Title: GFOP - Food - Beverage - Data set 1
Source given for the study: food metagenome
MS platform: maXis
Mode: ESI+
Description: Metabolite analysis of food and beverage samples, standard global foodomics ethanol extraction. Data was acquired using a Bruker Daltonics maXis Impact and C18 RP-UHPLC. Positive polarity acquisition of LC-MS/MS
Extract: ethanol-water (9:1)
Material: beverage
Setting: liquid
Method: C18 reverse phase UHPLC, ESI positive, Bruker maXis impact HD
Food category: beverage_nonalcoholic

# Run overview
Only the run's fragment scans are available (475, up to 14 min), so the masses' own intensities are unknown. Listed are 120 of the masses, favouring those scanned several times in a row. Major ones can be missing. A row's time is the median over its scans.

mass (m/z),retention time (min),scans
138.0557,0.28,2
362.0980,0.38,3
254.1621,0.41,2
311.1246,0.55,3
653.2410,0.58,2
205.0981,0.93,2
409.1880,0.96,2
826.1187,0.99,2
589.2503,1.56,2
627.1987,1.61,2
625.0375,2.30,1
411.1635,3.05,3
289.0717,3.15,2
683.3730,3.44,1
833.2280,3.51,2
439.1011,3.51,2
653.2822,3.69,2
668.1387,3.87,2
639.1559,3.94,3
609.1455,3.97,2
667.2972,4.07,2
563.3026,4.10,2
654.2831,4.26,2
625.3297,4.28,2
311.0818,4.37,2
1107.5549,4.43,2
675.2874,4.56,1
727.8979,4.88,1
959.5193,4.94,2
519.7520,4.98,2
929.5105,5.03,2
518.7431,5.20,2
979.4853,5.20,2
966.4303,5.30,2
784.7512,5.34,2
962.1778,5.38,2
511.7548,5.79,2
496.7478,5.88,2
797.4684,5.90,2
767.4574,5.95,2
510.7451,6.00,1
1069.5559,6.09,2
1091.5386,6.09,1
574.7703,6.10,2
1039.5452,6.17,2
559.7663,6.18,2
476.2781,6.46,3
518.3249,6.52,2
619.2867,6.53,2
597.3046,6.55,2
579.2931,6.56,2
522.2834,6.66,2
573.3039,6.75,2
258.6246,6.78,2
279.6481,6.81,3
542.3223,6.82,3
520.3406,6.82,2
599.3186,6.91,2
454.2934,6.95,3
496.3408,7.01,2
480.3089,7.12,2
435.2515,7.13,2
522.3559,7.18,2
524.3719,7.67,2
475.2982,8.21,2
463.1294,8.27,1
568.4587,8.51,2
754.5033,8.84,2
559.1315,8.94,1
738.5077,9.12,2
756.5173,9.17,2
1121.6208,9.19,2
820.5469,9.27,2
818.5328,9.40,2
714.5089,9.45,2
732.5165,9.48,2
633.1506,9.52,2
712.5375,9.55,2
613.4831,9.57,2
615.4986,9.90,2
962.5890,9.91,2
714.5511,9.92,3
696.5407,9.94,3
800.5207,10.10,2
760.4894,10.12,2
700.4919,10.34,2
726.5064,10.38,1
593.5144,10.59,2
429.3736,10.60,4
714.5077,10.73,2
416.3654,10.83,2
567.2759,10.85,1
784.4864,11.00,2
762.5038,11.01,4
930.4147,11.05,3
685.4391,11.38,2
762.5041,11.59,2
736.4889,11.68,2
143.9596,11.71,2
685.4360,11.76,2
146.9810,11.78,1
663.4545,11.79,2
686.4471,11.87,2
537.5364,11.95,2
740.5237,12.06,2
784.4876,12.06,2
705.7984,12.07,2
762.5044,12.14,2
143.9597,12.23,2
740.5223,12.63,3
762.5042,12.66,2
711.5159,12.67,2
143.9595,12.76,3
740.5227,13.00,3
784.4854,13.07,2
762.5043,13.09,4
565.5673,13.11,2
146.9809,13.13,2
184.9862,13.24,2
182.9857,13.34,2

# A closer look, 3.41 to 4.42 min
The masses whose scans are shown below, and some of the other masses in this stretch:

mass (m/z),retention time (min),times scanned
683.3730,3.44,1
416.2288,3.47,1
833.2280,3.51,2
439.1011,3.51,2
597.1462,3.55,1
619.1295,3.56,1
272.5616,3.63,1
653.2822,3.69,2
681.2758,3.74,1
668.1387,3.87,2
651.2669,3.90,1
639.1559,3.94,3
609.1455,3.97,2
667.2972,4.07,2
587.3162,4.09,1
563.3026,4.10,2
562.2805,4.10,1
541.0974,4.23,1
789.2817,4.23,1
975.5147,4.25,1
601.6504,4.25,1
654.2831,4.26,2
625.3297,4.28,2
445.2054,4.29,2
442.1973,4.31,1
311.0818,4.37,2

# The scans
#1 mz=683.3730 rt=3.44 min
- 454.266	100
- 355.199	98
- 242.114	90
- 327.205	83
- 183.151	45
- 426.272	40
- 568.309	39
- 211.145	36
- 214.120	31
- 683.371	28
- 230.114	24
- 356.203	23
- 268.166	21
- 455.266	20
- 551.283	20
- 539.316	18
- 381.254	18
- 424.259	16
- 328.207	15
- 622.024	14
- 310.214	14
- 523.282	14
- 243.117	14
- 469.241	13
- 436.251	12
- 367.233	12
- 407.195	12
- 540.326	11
Likely formula C30H50N8O10 ([M+H]+, ion C30H51N8O10+). Likely class: Polypeptides.
Peak assignments:
183.151 C10H19N2O+
211.145 C11H19N2O2+
214.120 C9H16N3O3+
230.114 C9H16N3O4+
242.114 C10H16N3O4+
310.214 C16H28N3O3+
424.259 C20H34N5O5+
539.316 C20H43N8O9+
540.326 C22H46N5O10+
568.309 C25H42N7O8+
683.371 C30H51N8O10+ precursor

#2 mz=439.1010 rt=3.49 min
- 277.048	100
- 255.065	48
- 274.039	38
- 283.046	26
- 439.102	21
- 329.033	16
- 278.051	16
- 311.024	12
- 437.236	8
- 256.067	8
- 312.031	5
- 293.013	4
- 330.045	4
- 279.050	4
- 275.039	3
Likely formula C21H20O9 ([M+Na]+, ion C21H20NaO9+).
Peak assignments:
277.048 C15H10NaO4+
283.046 C12H11O8+
439.102 C21H20NaO9+ precursor

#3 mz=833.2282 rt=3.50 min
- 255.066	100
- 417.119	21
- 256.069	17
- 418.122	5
Appears at about the same time as scan 2, and the two masses fit one molecule, C21H20O9, as [M+Na]+ there and [2M+H]+ here. That would make the ion C42H41O18+.
Peak assignments:
255.066 C15H11O4+
417.119 C21H21O9+

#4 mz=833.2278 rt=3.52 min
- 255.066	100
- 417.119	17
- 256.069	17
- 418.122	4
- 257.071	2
Comes out with scan 2, and the two masses fit one molecule, C21H20O9, as [M+Na]+ there and [2M+H]+ here. That would make the ion C42H41O18+.
Peak assignments:
255.066 C15H11O4+
417.119 C21H21O9+

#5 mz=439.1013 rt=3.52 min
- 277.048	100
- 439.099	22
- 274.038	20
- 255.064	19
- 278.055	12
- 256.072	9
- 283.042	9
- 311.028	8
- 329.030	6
Likely formula C21H20O9 ([M+Na]+, ion C21H20NaO9+).
Peak assignments:
255.064 C13H12NaO4+
277.048 C15H10NaO4+
439.099 C21H20NaO9+ precursor

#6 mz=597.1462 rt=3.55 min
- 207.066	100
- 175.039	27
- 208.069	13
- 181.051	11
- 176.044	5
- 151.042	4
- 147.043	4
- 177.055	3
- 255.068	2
Best ion formula, uncertain: C26H29O16+. Likely class: Organooxygen compounds.
Peak assignments:
175.039 C10H7O3+
181.051 C9H9O4+
207.066 C11H11O4+

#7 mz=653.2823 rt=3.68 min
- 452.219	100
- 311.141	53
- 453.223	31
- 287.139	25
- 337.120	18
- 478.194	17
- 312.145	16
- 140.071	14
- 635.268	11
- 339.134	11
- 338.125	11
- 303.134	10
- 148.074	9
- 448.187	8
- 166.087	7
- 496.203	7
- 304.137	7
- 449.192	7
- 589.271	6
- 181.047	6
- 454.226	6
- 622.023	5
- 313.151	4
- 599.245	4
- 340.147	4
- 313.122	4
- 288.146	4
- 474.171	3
Level 4: C38H33FN8O2 | [M+H]+.
Peak assignments:
140.071 C7H10NO2+
303.134 C12H15N8O2+
311.141 C11H16FN8O2+
337.120 C20H13N6+
339.134 C15H15N8O2+
452.219 C31H29FO2+•
496.203 C33H26N3O2+
589.271 C38H33N6O+ (loss of HFN2O)
635.268 C38H32FN8O+ (loss of H2O)

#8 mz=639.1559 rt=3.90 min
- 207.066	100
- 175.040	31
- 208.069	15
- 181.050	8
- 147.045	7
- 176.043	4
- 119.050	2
Ion formula C28H31O17+; adduct and structure open. Likely class: Organooxygen compounds.
Peak assignments:
147.045 C9H7O2+
175.040 C10H7O3+
181.050 C9H9O4+
207.066 C11H11O4+

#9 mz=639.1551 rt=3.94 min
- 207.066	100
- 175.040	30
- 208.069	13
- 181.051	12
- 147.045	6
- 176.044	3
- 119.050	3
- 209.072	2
Ion formula C28H31O17+; adduct and structure open. Likely class: Organooxygen compounds.
Peak assignments:
147.045 C9H7O2+
175.040 C10H7O3+
181.051 C9H9O4+
207.066 C11H11O4+

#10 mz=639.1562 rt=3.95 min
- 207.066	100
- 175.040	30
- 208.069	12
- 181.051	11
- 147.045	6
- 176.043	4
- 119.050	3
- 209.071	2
Ion formula C28H31O17+; adduct and structure open. Likely class: Organooxygen compounds.
Peak assignments:
147.045 C9H7O2+
175.040 C10H7O3+
181.051 C9H9O4+
207.066 C11H11O4+

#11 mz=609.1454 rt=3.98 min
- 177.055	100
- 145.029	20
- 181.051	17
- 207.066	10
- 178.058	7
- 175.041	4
Best ion formula, uncertain: C27H29O16+.
Peak assignments:
145.029 C9H5O2+
177.055 C10H9O3+
181.051 C9H9O4+
207.066 C11H11O4+

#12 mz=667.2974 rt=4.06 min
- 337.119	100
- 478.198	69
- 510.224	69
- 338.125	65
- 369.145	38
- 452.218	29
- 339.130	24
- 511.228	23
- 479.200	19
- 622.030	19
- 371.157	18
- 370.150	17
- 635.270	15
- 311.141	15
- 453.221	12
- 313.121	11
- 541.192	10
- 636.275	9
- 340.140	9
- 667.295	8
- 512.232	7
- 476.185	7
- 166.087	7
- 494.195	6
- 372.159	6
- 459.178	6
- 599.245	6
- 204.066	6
Likely formula C34H42N4O10 ([M+H]+, ion C34H43N4O10+). Likely class: Tetrapyrroles and derivatives.
Chance of each structure for C34H42N4O10 [M+H]+:
COC(=O)C1C(=O)c2c([nH]c(CC3NC(=O)C(C)=C3CCO)c2C)C1c1[nH]c(CC2NC(=O)C(C(O)CO)=C2C)c(C)c1CCC(=O)O (in silico) 0.16
not listed 0.84
Peak assignments:
166.087 C9H12NO2+
204.066 C11H10NO3+
311.141 C18H19N2O3+
313.121 C17H17N2O4+
337.119 C19H17N2O4+
338.125 C16H20NO7+
340.140 C16H22NO7+
369.145 C20H21N2O5+
371.157 C15H23N4O7+
459.178 C23H27N2O8+
476.185 C26H26N3O6+
478.198 C26H28N3O6+
494.195 C26H28N3O7+

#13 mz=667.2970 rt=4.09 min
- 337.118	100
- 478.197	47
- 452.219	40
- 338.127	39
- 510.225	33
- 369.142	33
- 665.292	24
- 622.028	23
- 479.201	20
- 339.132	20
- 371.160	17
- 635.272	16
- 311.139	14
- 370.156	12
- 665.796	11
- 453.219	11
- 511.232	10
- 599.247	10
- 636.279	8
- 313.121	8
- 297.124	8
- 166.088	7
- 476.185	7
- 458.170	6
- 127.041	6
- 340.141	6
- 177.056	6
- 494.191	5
Likely formula C34H42N4O10 ([M+H]+, ion C34H43N4O10+). Likely class: Tetrapyrroles and derivatives.
Chance of each structure for C34H42N4O10 [M+H]+:
COC(=O)C1C(=O)c2c([nH]c(CC3NC(=O)C(C)=C3CCO)c2C)C1c1[nH]c(CC2NC(=O)C(C(O)CO)=C2C)c(C)c1CCC(=O)O (in silico) 0.16
not listed 0.84
Peak assignments:
166.088 C9H12NO2+
177.056 C10H9O3+
297.124 C17H17N2O3+
311.139 C15H21NO6+•
313.121 C17H17N2O4+
337.118 C19H17N2O4+
338.127 C19H18N2O4+•
340.141 C16H22NO7+
369.142 C15H21N4O7+
370.156 C23H20N3O2+
452.219 C25H30N3O5+
476.185 C26H26N3O6+
478.197 C23H30N2O9+•
510.225 C27H32N3O7+
511.232 C24H35N2O10+
635.272 C33H39N4O9+ (loss of CH4O)

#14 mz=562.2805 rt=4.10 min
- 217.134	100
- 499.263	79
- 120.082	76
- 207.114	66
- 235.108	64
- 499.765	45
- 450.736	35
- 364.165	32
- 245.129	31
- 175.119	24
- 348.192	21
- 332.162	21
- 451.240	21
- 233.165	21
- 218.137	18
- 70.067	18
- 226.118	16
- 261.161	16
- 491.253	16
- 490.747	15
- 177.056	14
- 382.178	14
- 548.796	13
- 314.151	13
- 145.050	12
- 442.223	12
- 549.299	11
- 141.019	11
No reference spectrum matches. No formula scored well. Fragments with one fitting formula: 120.082 C8H10N+.

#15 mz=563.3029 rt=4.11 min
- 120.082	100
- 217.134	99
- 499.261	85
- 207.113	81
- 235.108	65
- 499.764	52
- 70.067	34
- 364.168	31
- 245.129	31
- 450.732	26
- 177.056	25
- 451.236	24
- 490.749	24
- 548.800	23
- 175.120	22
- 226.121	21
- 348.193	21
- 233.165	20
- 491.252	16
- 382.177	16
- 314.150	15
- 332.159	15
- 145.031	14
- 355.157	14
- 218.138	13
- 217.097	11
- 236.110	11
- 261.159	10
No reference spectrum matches. No formula scored well. Fragments with one fitting formula: 120.082 C8H10N+.

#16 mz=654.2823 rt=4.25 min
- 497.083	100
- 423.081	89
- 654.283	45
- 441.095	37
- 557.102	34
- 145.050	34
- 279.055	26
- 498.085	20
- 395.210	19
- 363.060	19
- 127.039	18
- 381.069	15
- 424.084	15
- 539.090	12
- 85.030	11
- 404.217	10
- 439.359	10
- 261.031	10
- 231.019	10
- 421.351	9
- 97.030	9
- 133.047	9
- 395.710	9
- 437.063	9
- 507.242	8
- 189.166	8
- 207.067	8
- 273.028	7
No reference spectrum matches. No formula scored well. Fragments with one fitting formula: 97.030 C5H5O2+, 85.030 C4H5O2+.

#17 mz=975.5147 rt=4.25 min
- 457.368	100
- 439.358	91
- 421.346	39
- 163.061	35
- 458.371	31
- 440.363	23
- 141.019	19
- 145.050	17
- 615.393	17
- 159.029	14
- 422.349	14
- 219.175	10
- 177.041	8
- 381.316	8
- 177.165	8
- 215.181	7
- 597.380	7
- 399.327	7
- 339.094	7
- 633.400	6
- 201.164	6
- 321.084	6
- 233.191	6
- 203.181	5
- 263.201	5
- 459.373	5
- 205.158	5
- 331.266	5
Likely formula C48H78O20 ([M+H]+, ion C48H79O20+).
Peak assignments:
141.019 C6H5O4+
145.050 C6H9O4+
159.029 C6H7O5+
163.061 C6H11O5+
177.041 C6H9O6+
177.165 C13H21+
201.164 C15H21+
203.181 C15H23+
215.181 C16H23+
219.175 C15H23O+
233.191 C16H25O+
263.201 C17H27O2+
321.084 C12H17O10+
331.266 C22H35O2+
339.094 C12H19O11+
381.316 C27H41O+
399.327 C27H43O2+
439.358 C30H47O2+
457.368 C30H49O3+
597.380 C36H53O7+
615.393 C36H55O8+
633.400 C36H57O9+

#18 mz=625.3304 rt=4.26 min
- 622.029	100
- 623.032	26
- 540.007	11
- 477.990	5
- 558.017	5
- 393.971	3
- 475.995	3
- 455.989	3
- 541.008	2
Best ion formula, uncertain: C30H46N6NaO7+. Another ion of the same compound would help confirm this. Much of the strong signal is not assigned to this ion.

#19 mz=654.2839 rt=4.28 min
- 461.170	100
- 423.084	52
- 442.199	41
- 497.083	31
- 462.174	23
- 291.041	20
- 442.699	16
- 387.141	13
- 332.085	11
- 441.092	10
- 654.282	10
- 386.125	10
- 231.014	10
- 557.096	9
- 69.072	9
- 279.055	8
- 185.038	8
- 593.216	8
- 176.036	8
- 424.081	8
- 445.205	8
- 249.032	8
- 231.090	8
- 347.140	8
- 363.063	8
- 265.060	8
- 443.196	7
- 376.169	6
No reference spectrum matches. No formula scored well.

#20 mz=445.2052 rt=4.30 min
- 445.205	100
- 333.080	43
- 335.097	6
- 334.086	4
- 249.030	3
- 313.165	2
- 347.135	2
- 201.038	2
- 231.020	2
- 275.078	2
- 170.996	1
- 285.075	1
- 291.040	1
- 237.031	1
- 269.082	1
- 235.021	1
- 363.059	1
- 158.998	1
[M+Na]+ of C19H34O10; a weak lead is 1-Octen-3-yl primeveroside, C=CC(CCCCC)OC1OC(COC2OCC(O)C(O)C2O)C(O)C(O)C1O or something close to it. Likely class: Fatty Acyls.
Chance of each structure for C19H34O10 [M+Na]+:
1-Octen-3-yl primeveroside, C=CC(CCCCC)OC1OC(COC2OCC(O)C(O)C2O)C(O)C(O)C1O 0.33
not listed 0.67
Peak assignments:
333.080 C11H18NaO10+
335.097 C11H20NaO10+
347.135 C15H23O9+
445.205 C19H34NaO10+ precursor

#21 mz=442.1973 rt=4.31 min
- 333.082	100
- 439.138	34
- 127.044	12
Best ion formula, uncertain: C23H28N3O6+. This scan alone may not settle the call. Much of the strong signal is not assigned to this ion.

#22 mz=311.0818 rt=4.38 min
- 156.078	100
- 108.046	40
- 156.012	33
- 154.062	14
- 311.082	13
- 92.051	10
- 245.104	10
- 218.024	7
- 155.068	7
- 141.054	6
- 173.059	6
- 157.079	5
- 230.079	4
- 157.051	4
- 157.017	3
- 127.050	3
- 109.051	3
[M+H]+ of C12H14N4O4S, probably Sulfadimethoxine, COc1cc(NS(=O)(=O)c2ccc(N)cc2)nc(OC)n1. Likely class: Benzene and substituted derivatives.
Chance of each structure for C12H14N4O4S [M+H]+:
Sulfadimethoxine, COc1cc(NS(=O)(=O)c2ccc(N)cc2)nc(OC)n1 0.79
sulphamoprine, COc1cc(OC)nc(NS(=O)(=O)c2ccc(N)cc2)n1 0.09
Sulfadoxine, COc1ncnc(NS(=O)(=O)c2ccc(N)cc2)c1OC 0.05
not listed 0.07
Peak assignments:
92.051 C6H6N+ from *c1ccc(N)cc1
108.046 C6H6NO+
154.062 C6H8N3O2+ from *Nc1cc(OC)nc(OC)n1
156.012 C6H6NO2S+ from *S(=O)(=O)c1ccc(N)cc1
156.078 C6H10N3O2+ from *Nc1cc(OC)nc(OC)n1
218.024 C6H8N3O4S+ from *S(=O)(=O)Nc1cc(OC)nc(OC)n1
245.104 C12H13N4O2+ (loss of H2O2S)
311.082 C12H15N4O4S+ precursor

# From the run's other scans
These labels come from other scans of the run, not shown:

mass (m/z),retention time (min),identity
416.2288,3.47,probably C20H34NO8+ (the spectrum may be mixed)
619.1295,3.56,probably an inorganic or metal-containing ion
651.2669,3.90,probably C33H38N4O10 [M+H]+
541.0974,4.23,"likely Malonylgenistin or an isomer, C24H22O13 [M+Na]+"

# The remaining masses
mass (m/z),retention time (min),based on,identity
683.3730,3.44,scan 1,probably C30H50N8O10 [M+H]+
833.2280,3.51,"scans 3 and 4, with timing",probably [2M+H]+ of the molecule that gives 439.1011 (C21H20O9)
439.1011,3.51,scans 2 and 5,probably C21H20O9 [M+Na]+
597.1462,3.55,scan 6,tentatively C26H29O16+
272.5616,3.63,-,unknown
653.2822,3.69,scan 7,probably C38H33FN8O2 [M+H]+
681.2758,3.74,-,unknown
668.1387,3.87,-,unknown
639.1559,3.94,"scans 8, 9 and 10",C28H31O17+
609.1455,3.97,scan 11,tentatively C27H29O16+
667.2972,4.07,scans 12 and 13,probably C34H42N4O10 [M+H]+
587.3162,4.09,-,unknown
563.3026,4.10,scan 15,unknown
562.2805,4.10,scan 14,unknown
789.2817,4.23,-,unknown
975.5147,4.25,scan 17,probably C48H78O20 [M+H]+
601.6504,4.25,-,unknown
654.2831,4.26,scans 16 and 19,unknown
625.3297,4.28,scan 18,tentatively C30H46N6NaO7+ (the spectrum may be mixed)
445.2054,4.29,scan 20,"tentatively 1-Octen-3-yl primeveroside or an isomer, C19H34O10 [M+Na]+"
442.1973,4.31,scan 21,tentatively C23H28N3O6+ (the spectrum may be mixed)
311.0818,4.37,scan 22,"likely Sulfadimethoxine, C12H14N4O4S [M+H]+, often an added standard"

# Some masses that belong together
- At 3.51 min, 2 masses probably come from one molecule, C21H20O9: 439.1011 [M+Na]+ and 833.2280 [2M+H]+.